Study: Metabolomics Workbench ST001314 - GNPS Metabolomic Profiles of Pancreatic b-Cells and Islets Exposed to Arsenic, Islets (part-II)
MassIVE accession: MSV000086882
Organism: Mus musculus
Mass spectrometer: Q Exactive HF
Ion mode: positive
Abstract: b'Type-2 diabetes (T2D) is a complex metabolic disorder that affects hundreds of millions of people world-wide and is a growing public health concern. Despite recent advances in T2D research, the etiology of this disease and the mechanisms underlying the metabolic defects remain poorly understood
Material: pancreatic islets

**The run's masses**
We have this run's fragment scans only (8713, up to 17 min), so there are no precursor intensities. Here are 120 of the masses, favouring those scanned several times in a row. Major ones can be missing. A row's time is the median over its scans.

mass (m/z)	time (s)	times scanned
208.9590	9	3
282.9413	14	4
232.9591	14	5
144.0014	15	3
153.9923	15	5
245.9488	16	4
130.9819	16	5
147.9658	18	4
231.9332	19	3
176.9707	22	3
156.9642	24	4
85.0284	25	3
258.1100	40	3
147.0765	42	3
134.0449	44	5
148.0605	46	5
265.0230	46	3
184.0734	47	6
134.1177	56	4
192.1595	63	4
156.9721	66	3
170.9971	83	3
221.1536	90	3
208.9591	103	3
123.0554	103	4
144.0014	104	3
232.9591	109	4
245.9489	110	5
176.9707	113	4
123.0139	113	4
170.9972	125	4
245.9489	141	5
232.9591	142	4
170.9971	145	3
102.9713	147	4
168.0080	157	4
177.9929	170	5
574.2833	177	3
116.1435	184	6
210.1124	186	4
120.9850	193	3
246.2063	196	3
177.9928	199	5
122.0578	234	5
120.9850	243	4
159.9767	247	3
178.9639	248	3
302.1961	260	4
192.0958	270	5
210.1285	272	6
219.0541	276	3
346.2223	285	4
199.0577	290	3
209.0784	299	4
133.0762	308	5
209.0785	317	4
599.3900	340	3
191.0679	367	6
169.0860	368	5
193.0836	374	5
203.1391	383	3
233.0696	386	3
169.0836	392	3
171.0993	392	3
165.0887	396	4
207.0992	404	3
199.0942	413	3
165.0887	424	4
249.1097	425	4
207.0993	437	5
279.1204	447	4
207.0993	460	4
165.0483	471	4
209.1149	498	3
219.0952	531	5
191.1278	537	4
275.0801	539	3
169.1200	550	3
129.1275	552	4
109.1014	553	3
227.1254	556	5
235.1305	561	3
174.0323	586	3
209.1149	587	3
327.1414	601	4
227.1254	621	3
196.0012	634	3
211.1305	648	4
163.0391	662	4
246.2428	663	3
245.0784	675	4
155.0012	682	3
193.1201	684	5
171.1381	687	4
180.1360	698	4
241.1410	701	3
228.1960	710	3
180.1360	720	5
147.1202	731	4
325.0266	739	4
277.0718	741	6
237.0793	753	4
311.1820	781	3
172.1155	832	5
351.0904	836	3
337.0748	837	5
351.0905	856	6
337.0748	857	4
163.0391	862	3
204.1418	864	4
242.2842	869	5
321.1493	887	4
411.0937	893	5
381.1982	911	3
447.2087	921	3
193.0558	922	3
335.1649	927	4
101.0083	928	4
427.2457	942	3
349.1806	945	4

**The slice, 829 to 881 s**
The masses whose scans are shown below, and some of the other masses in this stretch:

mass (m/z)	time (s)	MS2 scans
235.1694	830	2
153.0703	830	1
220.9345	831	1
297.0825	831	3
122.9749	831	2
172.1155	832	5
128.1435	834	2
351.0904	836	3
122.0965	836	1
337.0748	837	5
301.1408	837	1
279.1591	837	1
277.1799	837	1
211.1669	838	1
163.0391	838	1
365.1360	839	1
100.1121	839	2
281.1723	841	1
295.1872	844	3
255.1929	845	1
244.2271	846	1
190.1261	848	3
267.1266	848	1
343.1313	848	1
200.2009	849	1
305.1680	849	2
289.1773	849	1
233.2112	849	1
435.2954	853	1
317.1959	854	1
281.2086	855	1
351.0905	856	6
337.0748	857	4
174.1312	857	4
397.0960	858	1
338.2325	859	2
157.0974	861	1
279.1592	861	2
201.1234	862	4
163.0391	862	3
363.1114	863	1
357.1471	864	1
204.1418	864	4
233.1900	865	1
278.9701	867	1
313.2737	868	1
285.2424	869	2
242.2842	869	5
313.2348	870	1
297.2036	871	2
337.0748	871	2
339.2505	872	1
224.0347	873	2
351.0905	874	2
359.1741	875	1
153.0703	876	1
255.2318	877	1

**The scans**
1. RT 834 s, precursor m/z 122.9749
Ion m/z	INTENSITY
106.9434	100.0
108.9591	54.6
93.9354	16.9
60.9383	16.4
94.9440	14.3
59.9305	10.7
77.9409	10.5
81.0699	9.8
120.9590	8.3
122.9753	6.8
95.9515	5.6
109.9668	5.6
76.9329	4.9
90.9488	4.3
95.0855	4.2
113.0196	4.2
Likely inorganic or metal-containing ion.

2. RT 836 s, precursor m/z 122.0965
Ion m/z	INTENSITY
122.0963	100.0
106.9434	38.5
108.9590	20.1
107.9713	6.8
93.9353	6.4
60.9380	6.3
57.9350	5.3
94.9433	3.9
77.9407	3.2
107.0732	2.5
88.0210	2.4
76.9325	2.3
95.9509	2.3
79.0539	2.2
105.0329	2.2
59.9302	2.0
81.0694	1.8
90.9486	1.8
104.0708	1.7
Ion formula probably C8H12N+. This spectrum alone may not be enough to confirm it.

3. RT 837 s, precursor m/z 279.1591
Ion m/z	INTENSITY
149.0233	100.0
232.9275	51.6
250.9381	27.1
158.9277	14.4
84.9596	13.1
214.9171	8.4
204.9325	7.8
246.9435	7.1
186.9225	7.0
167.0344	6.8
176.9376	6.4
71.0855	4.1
C16H23O4+; most likely C16H22O4 as [M+H]+. No structure assigned.

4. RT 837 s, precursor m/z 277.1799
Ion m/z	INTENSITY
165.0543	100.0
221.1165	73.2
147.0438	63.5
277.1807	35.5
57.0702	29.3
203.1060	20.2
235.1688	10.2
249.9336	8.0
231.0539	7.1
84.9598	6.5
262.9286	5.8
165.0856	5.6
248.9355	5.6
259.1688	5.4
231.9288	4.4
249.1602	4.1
[M+H]+ of C17H24O3; best candidate, uncertain: 3,5-Di-tert-butyl-4-hydroxycinnamic acid, (E)-, CC(C)(C)c1cc(C=CC(=O)O)cc(C(C)(C)C)c1O.
Peaks: 277.1807 = C17H25O3+ (precursor); 259.1688 = C17H23O2+ (loss of H2O); 235.1688 = C15H23O2+ (loss of C2H2O); 221.1165 = C13H17O3+ (loss of C4H8); 203.1060 = C13H15O2+ (loss of C4H10O); 165.0543 = C9H9O3+; 147.0438 = C9H7O2+; 57.0702 = C4H9+
Possible structures for C17H24O3 [M+H]+ (probability): 3,5-Di-tert-butyl-4-hydroxycinnamic acid, (E)-, CC(C)(C)c1cc(C=CC(=O)O)cc(C(C)(C)C)c1O: 69%; 6,8-ditert-butyl-2-hydroxy-2,3-dihydrochromen-4-one, CC(C)(C)c1cc2c(c(C(C)(C)C)c1)OC(O)CC2=O: 4%; other: 27%

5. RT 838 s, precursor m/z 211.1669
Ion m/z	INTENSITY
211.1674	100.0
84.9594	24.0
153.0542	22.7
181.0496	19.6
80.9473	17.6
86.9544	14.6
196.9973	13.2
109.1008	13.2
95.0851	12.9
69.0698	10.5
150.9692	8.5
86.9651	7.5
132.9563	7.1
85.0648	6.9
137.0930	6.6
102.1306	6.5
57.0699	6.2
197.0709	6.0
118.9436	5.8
No confident match or formula.

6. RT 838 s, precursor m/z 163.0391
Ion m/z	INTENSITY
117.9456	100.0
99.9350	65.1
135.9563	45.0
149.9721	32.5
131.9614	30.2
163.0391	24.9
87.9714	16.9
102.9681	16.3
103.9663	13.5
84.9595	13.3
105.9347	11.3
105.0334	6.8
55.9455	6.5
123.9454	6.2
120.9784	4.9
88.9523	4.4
Likely inorganic or metal-containing ion.

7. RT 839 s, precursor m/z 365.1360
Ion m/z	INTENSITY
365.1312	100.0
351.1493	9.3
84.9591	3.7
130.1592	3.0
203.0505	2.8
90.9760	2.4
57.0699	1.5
Unassigned.

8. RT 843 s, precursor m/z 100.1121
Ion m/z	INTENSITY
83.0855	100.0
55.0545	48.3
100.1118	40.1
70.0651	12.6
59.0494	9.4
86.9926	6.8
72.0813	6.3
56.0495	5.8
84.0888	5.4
[M+H]+ of C6H13N; best candidate, uncertain: Cyclohexylamine, NC1CCCCC1.
Peaks: 100.1118 = C6H14N+ (precursor); 83.0855 = C6H11+ (loss of NH3); 72.0813 = C4H10N+ (loss of C2H4); 70.0651 = C4H8N+ (loss of C2H6); 56.0495 = C3H6N+ (loss of C3H8); 55.0545 = C4H7+ (loss of C2H7N)
Possible structures for C6H13N [M+H]+ (probability): Cyclohexylamine, NC1CCCCC1: 61%; other: 39%

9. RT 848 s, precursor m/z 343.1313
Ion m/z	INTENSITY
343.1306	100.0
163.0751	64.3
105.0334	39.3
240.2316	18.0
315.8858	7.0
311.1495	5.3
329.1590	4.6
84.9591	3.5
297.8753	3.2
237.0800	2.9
Tentative formulas, best first: C16H24O6P+ 0.10.

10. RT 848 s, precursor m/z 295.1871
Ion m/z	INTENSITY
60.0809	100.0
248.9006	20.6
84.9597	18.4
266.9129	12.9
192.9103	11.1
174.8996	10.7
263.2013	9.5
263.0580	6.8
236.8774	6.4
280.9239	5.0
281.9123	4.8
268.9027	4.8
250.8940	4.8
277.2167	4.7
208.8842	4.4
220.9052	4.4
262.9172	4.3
Ion formula probably C12H27N2O6+. This spectrum alone may not be enough to confirm it.
Peaks: 60.0809 = C3H10N+
Possible structures for C12H23NO6 [M+NH4]+ (probability): CCC(C)OC1OC(CO)C(O)C(O)C1NC(C)=O: 6%; CCCCOC1OC(CO)C(O)C(O)C1NC(C)=O: 6%; tert-Butyl 2-acetamido-2-deoxy-b-glucopyranoside, CC(=O)NC1C(OC(C)(C)C)OC(CO)C(O)C1O: 5%; other: 83%

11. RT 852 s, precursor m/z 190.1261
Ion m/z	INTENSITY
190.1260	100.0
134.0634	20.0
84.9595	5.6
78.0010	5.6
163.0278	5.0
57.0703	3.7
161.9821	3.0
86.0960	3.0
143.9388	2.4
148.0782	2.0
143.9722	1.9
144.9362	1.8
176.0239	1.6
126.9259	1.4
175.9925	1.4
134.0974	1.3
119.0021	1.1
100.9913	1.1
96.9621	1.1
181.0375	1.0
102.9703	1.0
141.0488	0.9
Ion formula probably C9H20NOS+.
Peaks: 190.1260 = C9H20NOS+ (precursor); 148.0782 = C6H14NOS+ (loss of C3H6); 134.0634 = C5H12NOS+ (loss of C4H8); 86.0960 = C5H12N+; 78.0010 = CH4NOS+; 57.0703 = C4H9+

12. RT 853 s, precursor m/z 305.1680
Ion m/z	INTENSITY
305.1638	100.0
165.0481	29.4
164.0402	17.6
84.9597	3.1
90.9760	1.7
Tentative formulas, best first: C17H25N2OS+ 0.27.

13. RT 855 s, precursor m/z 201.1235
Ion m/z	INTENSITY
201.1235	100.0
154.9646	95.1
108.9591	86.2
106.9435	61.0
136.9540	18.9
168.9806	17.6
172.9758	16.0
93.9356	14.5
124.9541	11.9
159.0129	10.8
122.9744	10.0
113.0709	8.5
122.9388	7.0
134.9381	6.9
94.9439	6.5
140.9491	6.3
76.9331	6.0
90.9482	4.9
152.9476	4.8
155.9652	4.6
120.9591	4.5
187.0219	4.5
Likely inorganic or metal-containing ion.

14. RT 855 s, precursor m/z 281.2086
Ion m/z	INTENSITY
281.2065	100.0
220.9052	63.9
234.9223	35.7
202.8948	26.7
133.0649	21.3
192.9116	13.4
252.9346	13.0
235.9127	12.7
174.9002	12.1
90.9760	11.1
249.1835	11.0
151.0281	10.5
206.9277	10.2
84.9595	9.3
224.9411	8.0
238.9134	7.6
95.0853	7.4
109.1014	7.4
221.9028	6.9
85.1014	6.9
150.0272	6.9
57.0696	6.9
Unknown.

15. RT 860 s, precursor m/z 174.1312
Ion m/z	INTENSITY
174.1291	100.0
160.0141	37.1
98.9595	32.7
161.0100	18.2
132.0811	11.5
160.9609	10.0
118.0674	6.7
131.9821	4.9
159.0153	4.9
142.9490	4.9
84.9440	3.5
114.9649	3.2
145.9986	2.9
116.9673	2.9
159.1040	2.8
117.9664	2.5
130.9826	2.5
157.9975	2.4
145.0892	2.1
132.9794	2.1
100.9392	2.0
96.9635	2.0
Losses from the precursor: C4H8 to 118.0674.

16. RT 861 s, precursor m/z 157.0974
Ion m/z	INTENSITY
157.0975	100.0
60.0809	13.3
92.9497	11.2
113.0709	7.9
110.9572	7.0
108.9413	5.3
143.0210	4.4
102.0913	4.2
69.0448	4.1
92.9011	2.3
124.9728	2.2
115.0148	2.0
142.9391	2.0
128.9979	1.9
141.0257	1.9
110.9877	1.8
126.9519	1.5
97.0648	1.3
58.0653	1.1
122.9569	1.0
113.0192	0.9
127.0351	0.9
Ion formula probably C7H13N2O2+.

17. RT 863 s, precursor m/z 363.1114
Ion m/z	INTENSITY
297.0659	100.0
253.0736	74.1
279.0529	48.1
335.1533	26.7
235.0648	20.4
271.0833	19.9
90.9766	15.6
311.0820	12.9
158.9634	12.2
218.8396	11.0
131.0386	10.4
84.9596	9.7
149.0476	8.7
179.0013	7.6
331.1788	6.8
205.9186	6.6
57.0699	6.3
Likely metal adduct ion.

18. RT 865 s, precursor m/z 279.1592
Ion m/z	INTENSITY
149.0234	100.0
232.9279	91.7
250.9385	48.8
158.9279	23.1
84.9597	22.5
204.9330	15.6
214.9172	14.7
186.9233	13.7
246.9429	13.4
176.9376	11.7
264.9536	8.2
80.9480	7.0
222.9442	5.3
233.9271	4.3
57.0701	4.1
C16H23O4+; most likely C16H22O4 as [M+H]+. No structure assigned. Much of the strong signal is not assigned to this ion.

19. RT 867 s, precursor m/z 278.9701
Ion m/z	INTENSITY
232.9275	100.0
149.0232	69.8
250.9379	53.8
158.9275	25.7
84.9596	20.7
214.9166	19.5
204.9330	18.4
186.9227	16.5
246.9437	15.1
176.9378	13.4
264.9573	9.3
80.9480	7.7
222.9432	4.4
Likely inorganic or metal-containing ion.

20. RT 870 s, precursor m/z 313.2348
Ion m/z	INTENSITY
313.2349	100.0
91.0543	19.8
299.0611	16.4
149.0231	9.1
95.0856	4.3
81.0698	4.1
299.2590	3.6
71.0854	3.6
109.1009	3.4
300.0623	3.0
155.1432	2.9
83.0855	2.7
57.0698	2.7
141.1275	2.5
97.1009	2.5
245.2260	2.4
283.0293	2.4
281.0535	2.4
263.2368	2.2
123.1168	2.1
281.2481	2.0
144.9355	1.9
Unassigned.

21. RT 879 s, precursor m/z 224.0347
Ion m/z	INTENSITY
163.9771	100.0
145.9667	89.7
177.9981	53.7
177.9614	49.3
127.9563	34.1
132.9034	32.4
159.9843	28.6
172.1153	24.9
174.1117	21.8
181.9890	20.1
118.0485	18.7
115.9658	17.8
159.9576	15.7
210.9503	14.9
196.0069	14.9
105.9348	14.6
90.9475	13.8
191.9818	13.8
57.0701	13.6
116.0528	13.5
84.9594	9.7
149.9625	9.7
Likely inorganic or metal-containing ion.

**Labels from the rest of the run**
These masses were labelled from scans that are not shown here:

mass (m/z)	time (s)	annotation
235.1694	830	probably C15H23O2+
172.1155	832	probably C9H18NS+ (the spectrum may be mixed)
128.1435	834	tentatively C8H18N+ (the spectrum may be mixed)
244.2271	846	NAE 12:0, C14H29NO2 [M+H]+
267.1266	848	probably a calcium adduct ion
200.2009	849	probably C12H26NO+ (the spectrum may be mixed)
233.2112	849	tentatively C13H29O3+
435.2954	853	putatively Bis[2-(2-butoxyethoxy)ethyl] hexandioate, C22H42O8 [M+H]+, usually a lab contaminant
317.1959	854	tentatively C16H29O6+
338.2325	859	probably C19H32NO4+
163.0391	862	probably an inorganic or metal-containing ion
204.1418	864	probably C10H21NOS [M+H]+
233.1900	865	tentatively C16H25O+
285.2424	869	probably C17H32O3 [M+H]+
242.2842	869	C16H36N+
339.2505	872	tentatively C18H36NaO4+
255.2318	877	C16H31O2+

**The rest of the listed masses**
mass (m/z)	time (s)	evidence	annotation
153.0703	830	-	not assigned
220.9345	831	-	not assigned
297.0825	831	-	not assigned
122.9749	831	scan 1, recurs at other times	probably an inorganic or metal-containing ion (perhaps background, or a peak's tail)
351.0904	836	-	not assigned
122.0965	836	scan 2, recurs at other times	tentatively C8H12N+ (perhaps background, or a peak's tail)
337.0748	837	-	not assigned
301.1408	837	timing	probably [M+Na]+ of the molecule that gives 279.1591 (C16H22O4)
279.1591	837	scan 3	probably C16H22O4 [M+H]+
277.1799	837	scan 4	tentatively 3,5-Di-tert-butyl-4-hydroxycinnamic acid, (E)-, C17H24O3 [M+H]+, usually a lab contaminant
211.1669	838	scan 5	not assigned
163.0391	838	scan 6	probably an inorganic or metal-containing ion
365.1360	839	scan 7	not assigned
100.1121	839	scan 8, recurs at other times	tentatively Cyclohexylamine, C6H13N [M+H]+, usually a lab contaminant (perhaps background, or a peak's tail)
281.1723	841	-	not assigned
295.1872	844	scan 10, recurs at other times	tentatively C12H27N2O6+ (perhaps background, or a peak's tail)
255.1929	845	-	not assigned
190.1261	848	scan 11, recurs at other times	tentatively C9H20NOS+ (perhaps background, or a peak's tail)
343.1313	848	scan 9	not assigned
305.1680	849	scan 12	not assigned
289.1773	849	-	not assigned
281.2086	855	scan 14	not assigned
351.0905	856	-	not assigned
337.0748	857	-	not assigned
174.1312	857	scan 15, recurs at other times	not assigned (perhaps background, or a peak's tail)
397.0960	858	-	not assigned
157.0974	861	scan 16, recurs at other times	tentatively C7H13N2O2+ (perhaps background, or a peak's tail)
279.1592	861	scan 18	probably C16H22O4 [M+H]+ (the spectrum may be mixed)
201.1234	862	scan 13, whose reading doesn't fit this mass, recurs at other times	not assigned (perhaps background, or a peak's tail)
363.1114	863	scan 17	probably a metal adduct ion
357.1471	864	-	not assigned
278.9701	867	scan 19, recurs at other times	probably an inorganic or metal-containing ion (perhaps background, or a peak's tail)
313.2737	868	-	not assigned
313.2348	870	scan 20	not assigned
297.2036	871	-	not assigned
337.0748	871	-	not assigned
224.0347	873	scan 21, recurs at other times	probably an inorganic or metal-containing ion (perhaps background, or a peak's tail)
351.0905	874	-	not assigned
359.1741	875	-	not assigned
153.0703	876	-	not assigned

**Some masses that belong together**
- At 837 s, 2 masses probably come from one molecule, C16H22O4: 279.1591 [M+H]+ and 301.1408 [M+Na]+.